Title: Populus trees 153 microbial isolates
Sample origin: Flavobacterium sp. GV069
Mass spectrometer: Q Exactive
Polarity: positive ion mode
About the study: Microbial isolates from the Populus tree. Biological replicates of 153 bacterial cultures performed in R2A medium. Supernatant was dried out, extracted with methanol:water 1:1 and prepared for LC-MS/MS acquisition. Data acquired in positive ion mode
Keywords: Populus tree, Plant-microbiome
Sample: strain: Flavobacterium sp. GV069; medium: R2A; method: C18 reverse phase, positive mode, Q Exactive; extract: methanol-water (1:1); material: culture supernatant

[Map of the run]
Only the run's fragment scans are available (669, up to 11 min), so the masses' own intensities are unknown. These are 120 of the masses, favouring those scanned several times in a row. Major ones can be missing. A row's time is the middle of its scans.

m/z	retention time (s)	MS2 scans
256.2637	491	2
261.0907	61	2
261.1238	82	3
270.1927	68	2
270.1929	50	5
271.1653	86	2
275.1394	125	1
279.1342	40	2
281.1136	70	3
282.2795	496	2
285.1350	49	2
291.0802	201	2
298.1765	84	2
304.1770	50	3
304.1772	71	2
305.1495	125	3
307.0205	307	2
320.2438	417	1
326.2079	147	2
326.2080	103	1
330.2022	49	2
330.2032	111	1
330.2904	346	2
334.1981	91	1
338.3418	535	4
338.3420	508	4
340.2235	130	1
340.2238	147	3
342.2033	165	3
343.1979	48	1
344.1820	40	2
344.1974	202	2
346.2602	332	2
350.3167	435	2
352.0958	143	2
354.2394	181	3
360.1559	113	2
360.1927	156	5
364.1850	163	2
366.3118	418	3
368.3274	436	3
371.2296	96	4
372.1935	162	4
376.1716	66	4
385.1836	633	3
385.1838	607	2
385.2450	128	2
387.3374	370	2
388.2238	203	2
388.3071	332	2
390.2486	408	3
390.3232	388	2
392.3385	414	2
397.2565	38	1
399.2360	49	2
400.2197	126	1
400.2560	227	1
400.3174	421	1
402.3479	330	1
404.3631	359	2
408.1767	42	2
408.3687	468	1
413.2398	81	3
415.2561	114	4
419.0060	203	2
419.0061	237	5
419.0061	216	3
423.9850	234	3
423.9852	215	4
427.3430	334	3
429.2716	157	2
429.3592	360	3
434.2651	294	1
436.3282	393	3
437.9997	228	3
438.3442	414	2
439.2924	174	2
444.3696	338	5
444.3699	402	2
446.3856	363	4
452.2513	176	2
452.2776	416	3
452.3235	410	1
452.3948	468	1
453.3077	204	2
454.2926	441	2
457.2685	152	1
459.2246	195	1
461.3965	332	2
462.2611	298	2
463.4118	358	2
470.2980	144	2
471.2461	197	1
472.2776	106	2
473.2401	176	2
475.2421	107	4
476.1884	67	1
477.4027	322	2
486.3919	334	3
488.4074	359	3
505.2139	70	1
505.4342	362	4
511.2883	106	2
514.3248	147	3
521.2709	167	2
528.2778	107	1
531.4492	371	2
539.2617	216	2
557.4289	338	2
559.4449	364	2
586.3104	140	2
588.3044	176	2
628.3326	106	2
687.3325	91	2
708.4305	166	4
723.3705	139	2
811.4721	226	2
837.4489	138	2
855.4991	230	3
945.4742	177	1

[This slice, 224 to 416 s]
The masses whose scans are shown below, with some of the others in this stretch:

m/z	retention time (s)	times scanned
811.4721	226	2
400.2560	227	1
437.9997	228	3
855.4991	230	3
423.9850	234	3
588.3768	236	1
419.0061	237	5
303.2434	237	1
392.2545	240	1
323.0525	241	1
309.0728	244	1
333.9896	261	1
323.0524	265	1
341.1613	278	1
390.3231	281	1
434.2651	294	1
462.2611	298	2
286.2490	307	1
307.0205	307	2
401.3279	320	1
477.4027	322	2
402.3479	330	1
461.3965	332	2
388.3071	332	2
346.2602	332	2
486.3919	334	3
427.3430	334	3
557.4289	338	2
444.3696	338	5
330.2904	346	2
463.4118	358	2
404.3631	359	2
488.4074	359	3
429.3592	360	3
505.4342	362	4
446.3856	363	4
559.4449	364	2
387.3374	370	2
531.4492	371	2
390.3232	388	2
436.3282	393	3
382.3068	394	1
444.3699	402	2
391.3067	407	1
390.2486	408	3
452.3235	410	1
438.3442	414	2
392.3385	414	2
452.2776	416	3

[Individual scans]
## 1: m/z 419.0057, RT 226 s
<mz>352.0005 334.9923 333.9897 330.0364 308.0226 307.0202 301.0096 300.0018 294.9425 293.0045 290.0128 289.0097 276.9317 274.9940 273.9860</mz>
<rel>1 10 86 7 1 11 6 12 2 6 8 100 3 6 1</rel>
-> Likely iron adduct ion: FeC17H15O9+.

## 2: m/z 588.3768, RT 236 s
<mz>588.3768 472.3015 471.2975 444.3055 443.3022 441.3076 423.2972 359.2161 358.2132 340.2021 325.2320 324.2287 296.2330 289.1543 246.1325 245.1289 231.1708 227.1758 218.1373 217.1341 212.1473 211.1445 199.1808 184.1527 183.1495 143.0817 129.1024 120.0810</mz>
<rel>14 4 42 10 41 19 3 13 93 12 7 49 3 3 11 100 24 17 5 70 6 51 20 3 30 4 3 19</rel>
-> Ion C31H50N5O6+, likely [M+H]+ of C31H49N5O6; structure open. Likely class: Polypeptides.
Structure candidates for C31H49N5O6 [M+H]+, most likely first:
  CCC(C)C(NC(=O)C(NC(=O)C1CCCN1C(=O)C(N)Cc1ccccc1)C(C)CC)C(=O)NC(C(=O)O)C(C)C (0.15)
  CCC(C)C(NC(=O)C1CCCN1C(=O)C(N)Cc1ccccc1)C(=O)NC(CC(C)C)C(=O)NC(C(=O)O)C(C)C (0.04)
  something else (0.81)
Peak assignments:
  588.3768 C31H50N5O6+ (precursor)
  471.2975 C26H39N4O4+
  443.3022 C25H39N4O3+
  441.3076 C22H41N4O5+
  358.2132 C20H28N3O3+
  340.2021 C20H26N3O2+
  324.2287 C17H30N3O3+
  245.1289 C14H17N2O2+
  231.1708 C11H23N2O3+
  227.1758 C12H23N2O2+
  217.1341 C13H17N2O+
  211.1445 C11H19N2O2+
  199.1808 C11H23N2O+
  183.1495 C10H19N2O+
  120.0810 C8H10N+

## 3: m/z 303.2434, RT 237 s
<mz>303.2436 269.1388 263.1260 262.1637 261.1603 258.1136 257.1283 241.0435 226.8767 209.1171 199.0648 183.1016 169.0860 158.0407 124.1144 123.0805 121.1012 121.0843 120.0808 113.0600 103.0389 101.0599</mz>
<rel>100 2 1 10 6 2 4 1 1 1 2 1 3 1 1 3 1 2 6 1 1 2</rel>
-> Ion formula probably C19H31N2O+. This ion alone may not settle the call.

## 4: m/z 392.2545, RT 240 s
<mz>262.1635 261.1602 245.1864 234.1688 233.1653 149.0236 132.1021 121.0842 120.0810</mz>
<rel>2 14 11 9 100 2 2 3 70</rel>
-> Tentatively Phe-Leu-Leu, CC(C)CC(NC(=O)C(CC(C)C)NC(=O)C(N)Cc1ccccc1)C(=O)O or a related isomer (C21H33N3O4, [M+H]+). Likely class: Polypeptides.
Structure candidates for C21H33N3O4 [M+H]+, most likely first:
  Phe-Leu-Leu, CC(C)CC(NC(=O)C(CC(C)C)NC(=O)C(N)Cc1ccccc1)C(=O)O (0.34)
  Phe-Leu-Ile, CCC(C)C(NC(=O)C(CC(C)C)NC(=O)C(N)Cc1ccccc1)C(=O)O (0.14)
  Phe-Ile-Leu, CCC(C)C(NC(=O)C(N)Cc1ccccc1)C(=O)NC(CC(C)C)C(=O)O (0.08)
  Phe-Ile-Ile, CCC(C)C(NC(=O)C(NC(=O)C(N)Cc1ccccc1)C(C)CC)C(=O)O (0.05)
  something else (0.39)
Peak assignments:
  261.1602 C15H21N2O2+
  245.1864 C12H25N2O3+
  233.1653 C14H21N2O+
  120.0810 C8H10N+

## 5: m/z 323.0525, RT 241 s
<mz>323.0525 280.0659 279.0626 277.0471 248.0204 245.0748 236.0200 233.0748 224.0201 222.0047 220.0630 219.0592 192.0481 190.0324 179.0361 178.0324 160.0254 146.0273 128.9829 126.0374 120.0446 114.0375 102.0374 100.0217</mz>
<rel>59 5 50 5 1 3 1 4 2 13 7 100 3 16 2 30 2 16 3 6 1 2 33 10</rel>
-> [M+H]+ of C14H14N2O3S2, probably CN1C(C(=O)O)CSC1c1csc(-c2ccccc2O)n1. Likely class: Carboxylic acids and derivatives.
Structure candidates for C14H14N2O3S2 [M+H]+, most likely first:
  CN1C(C(=O)O)CSC1c1csc(-c2ccccc2O)n1 (0.72)
  something else (0.28)
Peak assignments:
  323.0525 C14H15N2O3S2+ (precursor)
  279.0626 C13H15N2OS2+
  277.0471 C13H13N2OS2+
  233.0748 C12H13N2OS+
  222.0047 C10H8NOS2+
  219.0592 C11H11N2OS+
  190.0324 C10H8NOS+
  178.0324 C9H8NOS+ (piece *c1csc(-c2ccccc2O)n1)
  146.0273 C5H8NO2S+ (piece *C1SCC(C(=O)O)N1C)
  126.0374 C6H8NS+
  102.0374 C4H8NS+
  100.0217 C4H6NS+

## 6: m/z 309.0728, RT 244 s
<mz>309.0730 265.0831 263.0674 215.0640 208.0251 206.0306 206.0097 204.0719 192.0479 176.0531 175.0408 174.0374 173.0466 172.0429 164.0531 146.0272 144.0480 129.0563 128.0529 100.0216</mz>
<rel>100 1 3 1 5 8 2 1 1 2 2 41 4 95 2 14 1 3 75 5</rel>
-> Tentatively CN1C(C(=O)O)CSC1C1CSC(c2ccccc2)=N1 (C14H16N2O2S2, [M+H]+). Likely class: Carboxylic acids and derivatives.
Structure candidates for C14H16N2O2S2 [M+H]+, most likely first:
  CN1C(C(=O)O)CSC1C1CSC(c2ccccc2)=N1 (0.60)
  something else (0.40)
Peak assignments:
  309.0730 C14H17N2O2S2+ (precursor)
  208.0251 C10H10NS2+
  206.0306 C7H12NO2S2+
  174.0374 C10H8NS+
  172.0429 C7H10NO2S+
  146.0272 C5H8NO2S+
  128.0529 C6H10NS+
  100.0216 C4H6NS+

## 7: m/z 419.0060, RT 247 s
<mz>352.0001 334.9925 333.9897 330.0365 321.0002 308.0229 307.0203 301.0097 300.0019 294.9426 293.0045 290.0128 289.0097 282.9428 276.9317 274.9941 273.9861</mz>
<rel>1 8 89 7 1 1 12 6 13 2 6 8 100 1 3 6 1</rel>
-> Likely iron adduct ion: FeC17H15O9+.

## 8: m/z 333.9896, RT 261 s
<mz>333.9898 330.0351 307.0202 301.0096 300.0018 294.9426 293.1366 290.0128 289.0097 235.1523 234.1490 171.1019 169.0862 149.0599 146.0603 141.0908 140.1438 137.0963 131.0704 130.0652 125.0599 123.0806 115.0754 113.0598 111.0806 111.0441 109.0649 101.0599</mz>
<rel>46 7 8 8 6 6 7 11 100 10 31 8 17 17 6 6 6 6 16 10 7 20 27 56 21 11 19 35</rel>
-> By mass alone: 131.0704 C6H11O3+, 130.0652 C9H8N+, 125.0599 C7H9O2+, 123.0806 C8H11O+, 115.0754 C6H11O2+, 113.0598 C6H9O2+, 111.0806 C7H11O+, 111.0441 C6H7O2+, 109.0649 C7H9O+, 101.0599 C5H9O2+. No formula scored well. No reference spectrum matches.

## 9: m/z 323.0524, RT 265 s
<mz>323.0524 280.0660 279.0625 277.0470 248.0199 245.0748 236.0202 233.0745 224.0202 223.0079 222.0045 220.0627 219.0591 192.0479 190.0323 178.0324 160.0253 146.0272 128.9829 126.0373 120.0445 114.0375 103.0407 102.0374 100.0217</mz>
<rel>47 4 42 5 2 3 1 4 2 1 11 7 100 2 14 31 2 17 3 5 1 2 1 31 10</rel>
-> [M+H]+ of C14H14N2O3S2, probably CN1C(C(=O)O)CSC1c1csc(-c2ccccc2O)n1. Likely class: Carboxylic acids and derivatives.
Structure candidates for C14H14N2O3S2 [M+H]+, most likely first:
  CN1C(C(=O)O)CSC1c1csc(-c2ccccc2O)n1 (0.72)
  something else (0.28)
Peak assignments:
  323.0524 C14H15N2O3S2+ (precursor)
  279.0625 C13H15N2OS2+
  277.0470 C13H13N2OS2+
  222.0045 C10H8NOS2+
  219.0591 C11H11N2OS+
  190.0323 C10H8NOS+
  178.0324 C9H8NOS+ (piece *c1csc(-c2ccccc2O)n1)
  146.0272 C5H8NO2S+ (piece *C1SCC(C(=O)O)N1C)
  126.0373 C6H8NS+
  102.0374 C4H8NS+
  100.0217 C4H6NS+

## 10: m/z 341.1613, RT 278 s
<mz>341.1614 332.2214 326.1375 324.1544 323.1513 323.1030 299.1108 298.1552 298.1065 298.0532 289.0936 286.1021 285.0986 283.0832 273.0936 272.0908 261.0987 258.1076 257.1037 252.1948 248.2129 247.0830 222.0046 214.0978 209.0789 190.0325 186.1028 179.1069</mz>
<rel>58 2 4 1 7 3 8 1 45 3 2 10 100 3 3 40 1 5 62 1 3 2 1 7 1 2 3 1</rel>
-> Ion formula probably C18H21N4O3+.
Peak assignments:
  341.1614 C18H21N4O3+ (precursor)
  323.1513 C18H19N4O2+
  298.1065 C15H14N4O3+•
  285.0986 C14H13N4O3+
  272.0908 C13H12N4O3+•
  257.1037 C13H13N4O2+
  214.0978 C12H12N3O+

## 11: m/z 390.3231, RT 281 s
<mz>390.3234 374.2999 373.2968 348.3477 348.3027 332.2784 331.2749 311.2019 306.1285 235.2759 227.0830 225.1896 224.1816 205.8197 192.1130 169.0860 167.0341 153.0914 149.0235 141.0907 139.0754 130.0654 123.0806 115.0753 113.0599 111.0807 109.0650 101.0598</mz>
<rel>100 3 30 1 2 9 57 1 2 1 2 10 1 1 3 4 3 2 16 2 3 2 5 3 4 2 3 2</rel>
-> Ion formula probably C22H40N5O+.
Peak assignments:
  390.3234 C22H40N5O+ (precursor)
  373.2968 C22H37N4O+
  331.2749 C21H35N2O+
  192.1130 C10H14N3O+
  123.0806 C8H11O+
  109.0650 C7H9O+

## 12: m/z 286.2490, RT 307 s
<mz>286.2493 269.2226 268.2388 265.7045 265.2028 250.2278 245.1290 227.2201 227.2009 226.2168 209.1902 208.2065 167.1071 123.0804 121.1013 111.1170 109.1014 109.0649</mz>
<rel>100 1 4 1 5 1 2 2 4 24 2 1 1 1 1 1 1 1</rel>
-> Ion C15H32N3O2+, likely [M+H]+ of C15H31N3O2; structure open.
Structure candidates for C15H31N3O2 [M+H]+, most likely first:
  14-(diaminomethylideneamino)tetradecanoic acid, NC(N)=NCCCCCCCCCCCCCC(=O)O (0.31)
  something else (0.69)
Peak assignments:
  286.2493 C15H32N3O2+ (precursor)
  269.2226 C15H29N2O2+
  268.2388 C15H30N3O+
  227.2009 C14H27O2+
  226.2168 C14H28NO+
  209.1902 C14H25O+
  208.2065 C14H26N+
  123.0804 C8H11O+
  121.1013 C9H13+
  109.1014 C8H13+

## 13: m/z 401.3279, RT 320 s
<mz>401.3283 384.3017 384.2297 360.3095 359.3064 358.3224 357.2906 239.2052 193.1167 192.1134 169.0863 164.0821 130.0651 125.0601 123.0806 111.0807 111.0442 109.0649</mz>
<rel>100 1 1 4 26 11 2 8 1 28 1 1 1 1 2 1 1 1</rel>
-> Level 4: C24H41N4O+.
Peak assignments:
  401.3283 C24H41N4O+ (precursor)
  359.3064 C23H39N2O+
  358.3224 C23H40N3+
  357.2906 C23H37N2O+
  192.1134 C10H14N3O+
  123.0806 C8H11O+

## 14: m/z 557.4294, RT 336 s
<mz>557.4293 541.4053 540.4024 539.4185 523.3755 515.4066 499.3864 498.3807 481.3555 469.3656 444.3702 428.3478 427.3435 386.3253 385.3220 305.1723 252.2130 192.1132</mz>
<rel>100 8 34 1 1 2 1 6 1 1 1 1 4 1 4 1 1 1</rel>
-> Formula only (level 4): C32H58N2O4, [M+Na]+.
Peak assignments:
  557.4293 C32H58N2NaO4+ (precursor)
  540.4024 C32H55NNaO4+
  515.4066 C31H56NaO4+
  498.3807 C29H51N2NaO3+•
  427.3435 C26H46NNaO2+•
  385.3220 C25H41N2O+

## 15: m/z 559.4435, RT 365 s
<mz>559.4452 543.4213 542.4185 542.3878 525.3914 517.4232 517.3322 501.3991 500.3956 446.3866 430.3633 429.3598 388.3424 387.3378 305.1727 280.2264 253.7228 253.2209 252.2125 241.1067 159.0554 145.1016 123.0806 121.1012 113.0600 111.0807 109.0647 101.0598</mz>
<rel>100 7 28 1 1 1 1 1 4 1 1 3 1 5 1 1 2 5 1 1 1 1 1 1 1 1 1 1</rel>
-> C32H60N2NaO4+ fits the precursor's mass; [M+Na]+ of C32H60N2O4. Structure not assigned.
Peak assignments:
  559.4452 C32H60N2NaO4+ (precursor)
  542.4185 C32H57NNaO4+
  517.4232 C31H58NaO4+
  500.3956 C29H53N2NaO3+•
  387.3378 C25H43N2O+
  123.0806 C8H11O+

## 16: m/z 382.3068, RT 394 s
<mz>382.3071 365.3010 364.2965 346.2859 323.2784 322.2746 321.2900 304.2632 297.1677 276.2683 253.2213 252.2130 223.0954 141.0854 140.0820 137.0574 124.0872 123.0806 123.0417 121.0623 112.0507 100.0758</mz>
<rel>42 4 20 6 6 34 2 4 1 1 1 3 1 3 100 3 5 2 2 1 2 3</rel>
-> The ion is C21H40N3O3+.
Peak assignments:
  382.3071 C21H40N3O3+ (precursor)
  364.2965 C21H38N3O2+
  346.2859 C21H36N3O+
  322.2746 C20H36NO2+
  304.2632 C20H34NO+
  140.0820 C6H10N3O+
  124.0872 C6H10N3+

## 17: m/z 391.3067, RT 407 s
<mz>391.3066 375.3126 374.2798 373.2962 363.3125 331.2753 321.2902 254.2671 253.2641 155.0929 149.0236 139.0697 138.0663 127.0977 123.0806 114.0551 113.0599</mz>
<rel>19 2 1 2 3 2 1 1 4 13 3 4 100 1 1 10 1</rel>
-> Ion C22H39N4O2+; neutral C22H38N4O2, RDBE 6; structure open.
Peak assignments:
  391.3066 C22H39N4O2+ (precursor)
  155.0929 C6H11N4O+
  138.0663 C6H8N3O+
  114.0551 C5H8NO2+

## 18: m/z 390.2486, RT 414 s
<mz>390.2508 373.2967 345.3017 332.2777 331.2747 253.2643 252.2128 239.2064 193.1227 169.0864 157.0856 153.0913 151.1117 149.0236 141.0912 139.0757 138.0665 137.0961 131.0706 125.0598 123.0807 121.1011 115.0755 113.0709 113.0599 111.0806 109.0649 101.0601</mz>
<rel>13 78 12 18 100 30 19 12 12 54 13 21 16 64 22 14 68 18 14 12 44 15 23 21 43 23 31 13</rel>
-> Ion C19H36NO7+, likely [M+NH4]+ of C19H32O7; structure open. A better scan would help confirm this.
Peak assignments:
  390.2508 C19H36NO7+ (precursor)
  193.1227 C12H17O2+
  169.0864 C9H13O3+
  157.0856 C8H13O3+
  153.0913 C9H13O2+
  151.1117 C10H15O+
  149.0236 C8H5O3+
  141.0912 C8H13O2+
  139.0757 C8H11O2+
  137.0961 C9H13O+
  131.0706 C6H11O3+
  125.0598 C7H9O2+
  123.0807 C8H11O+
  121.1011 C9H13+
  115.0755 C6H11O2+
  113.0599 C6H9O2+
  111.0806 C7H11O+
  109.0649 C7H9O+
  101.0601 C5H9O2+

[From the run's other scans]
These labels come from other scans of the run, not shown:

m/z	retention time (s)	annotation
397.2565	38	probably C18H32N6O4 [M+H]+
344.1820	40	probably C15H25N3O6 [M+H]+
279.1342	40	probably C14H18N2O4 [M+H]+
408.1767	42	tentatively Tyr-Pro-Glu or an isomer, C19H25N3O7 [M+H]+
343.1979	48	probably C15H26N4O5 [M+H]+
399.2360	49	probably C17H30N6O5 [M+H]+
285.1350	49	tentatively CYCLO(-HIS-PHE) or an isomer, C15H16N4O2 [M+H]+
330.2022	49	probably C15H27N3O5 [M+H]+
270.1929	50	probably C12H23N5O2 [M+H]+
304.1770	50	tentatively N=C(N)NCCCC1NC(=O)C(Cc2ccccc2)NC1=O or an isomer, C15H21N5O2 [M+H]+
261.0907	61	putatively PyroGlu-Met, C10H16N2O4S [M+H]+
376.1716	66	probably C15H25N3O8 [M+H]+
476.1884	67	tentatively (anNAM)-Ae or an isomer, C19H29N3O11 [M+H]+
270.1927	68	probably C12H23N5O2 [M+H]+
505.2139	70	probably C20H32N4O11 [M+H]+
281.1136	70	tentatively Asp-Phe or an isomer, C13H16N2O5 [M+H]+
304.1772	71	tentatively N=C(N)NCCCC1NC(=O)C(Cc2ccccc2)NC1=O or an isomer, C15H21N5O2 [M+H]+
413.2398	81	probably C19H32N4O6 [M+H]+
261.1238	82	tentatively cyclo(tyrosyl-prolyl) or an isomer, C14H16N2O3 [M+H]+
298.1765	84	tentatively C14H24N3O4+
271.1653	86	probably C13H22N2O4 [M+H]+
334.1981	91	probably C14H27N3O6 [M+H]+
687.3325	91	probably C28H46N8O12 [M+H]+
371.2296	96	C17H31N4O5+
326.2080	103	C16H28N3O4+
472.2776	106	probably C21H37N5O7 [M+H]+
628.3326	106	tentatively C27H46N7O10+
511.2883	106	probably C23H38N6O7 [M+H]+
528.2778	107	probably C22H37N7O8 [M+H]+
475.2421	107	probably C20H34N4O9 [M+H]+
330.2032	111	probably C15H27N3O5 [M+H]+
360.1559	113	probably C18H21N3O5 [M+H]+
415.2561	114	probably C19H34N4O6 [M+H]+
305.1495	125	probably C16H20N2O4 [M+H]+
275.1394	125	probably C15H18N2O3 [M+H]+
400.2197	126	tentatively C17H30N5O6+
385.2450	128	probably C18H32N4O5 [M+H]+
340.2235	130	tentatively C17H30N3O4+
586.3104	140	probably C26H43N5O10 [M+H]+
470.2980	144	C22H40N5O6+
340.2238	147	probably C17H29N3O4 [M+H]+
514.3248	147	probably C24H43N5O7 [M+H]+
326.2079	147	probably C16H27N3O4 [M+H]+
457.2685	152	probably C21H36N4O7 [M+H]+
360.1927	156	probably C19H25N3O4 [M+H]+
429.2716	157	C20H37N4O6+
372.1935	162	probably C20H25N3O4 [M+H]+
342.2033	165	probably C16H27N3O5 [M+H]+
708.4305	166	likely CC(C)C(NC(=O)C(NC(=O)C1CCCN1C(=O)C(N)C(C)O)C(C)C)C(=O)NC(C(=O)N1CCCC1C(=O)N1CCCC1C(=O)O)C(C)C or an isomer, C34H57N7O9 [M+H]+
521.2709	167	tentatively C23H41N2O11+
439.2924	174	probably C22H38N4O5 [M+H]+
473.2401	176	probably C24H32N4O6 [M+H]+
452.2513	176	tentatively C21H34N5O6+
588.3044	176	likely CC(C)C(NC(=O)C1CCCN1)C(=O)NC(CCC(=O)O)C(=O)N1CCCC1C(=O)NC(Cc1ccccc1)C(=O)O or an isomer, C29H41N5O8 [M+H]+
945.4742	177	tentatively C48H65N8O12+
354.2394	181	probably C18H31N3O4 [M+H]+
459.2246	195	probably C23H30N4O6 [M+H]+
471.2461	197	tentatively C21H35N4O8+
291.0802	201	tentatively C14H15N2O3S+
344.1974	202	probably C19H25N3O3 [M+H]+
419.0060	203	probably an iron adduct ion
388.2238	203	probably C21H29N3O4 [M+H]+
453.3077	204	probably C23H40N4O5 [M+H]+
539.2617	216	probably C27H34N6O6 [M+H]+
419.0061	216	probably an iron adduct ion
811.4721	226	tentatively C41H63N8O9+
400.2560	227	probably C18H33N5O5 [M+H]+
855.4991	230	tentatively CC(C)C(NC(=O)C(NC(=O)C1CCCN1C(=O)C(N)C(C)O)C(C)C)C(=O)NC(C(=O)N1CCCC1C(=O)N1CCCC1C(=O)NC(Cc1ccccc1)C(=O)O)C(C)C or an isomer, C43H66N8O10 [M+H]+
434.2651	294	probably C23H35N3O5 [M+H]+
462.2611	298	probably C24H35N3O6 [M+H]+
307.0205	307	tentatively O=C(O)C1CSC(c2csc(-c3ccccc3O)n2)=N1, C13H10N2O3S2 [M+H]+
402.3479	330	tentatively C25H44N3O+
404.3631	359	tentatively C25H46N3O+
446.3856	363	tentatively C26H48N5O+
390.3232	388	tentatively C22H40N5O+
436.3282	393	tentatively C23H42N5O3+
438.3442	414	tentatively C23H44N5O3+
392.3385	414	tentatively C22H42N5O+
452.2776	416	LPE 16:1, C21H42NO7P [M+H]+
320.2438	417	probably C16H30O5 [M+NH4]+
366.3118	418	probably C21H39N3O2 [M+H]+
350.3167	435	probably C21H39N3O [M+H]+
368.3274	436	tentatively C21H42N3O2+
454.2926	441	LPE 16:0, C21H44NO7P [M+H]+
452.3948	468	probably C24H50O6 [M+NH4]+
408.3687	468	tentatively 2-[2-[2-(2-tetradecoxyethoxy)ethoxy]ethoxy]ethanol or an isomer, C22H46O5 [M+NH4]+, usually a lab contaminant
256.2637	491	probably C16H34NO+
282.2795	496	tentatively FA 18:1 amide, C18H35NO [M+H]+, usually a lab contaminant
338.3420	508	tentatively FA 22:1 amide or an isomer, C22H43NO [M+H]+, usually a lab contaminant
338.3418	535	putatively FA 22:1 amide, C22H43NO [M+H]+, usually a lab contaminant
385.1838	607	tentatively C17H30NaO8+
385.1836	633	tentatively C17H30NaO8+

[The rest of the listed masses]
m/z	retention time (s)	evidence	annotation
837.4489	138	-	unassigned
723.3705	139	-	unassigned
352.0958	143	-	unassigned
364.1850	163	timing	probably [M+Na]+ of the molecule that gives 342.2033 (C16H27N3O5)
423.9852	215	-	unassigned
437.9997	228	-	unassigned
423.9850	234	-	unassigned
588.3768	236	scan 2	probably C31H49N5O6 [M+H]+
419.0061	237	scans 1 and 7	probably an iron adduct ion
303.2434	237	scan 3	tentatively C19H31N2O+
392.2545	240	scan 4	tentatively Phe-Leu-Leu or an isomer, C21H33N3O4 [M+H]+
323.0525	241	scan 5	likely CN1C(C(=O)O)CSC1c1csc(-c2ccccc2O)n1, C14H14N2O3S2 [M+H]+
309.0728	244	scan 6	tentatively CN1C(C(=O)O)CSC1C1CSC(c2ccccc2)=N1, C14H16N2O2S2 [M+H]+
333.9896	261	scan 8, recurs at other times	unassigned (perhaps background, or a peak's tail)
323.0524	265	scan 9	likely CN1C(C(=O)O)CSC1c1csc(-c2ccccc2O)n1, C14H14N2O3S2 [M+H]+
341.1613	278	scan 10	tentatively C18H21N4O3+
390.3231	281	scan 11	tentatively C22H40N5O+
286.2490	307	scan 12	probably C15H31N3O2 [M+H]+
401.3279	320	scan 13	C24H41N4O+
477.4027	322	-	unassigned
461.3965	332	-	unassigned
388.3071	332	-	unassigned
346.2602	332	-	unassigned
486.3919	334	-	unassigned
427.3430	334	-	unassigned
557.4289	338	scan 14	probably C32H58N2O4 [M+Na]+
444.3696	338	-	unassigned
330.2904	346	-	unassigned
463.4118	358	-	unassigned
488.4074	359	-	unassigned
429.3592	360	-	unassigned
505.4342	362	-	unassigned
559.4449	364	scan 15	probably C32H60N2O4 [M+Na]+
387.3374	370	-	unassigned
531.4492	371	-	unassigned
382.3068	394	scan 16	C21H40N3O3+
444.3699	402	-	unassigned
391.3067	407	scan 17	C22H39N4O2+
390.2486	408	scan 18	probably C19H32O7 [M+NH4]+
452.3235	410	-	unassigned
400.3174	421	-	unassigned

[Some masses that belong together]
- At 165 s, 2 masses probably come from one molecule, C16H27N3O5: 342.2033 [M+H]+ and 364.1850 [M+Na]+.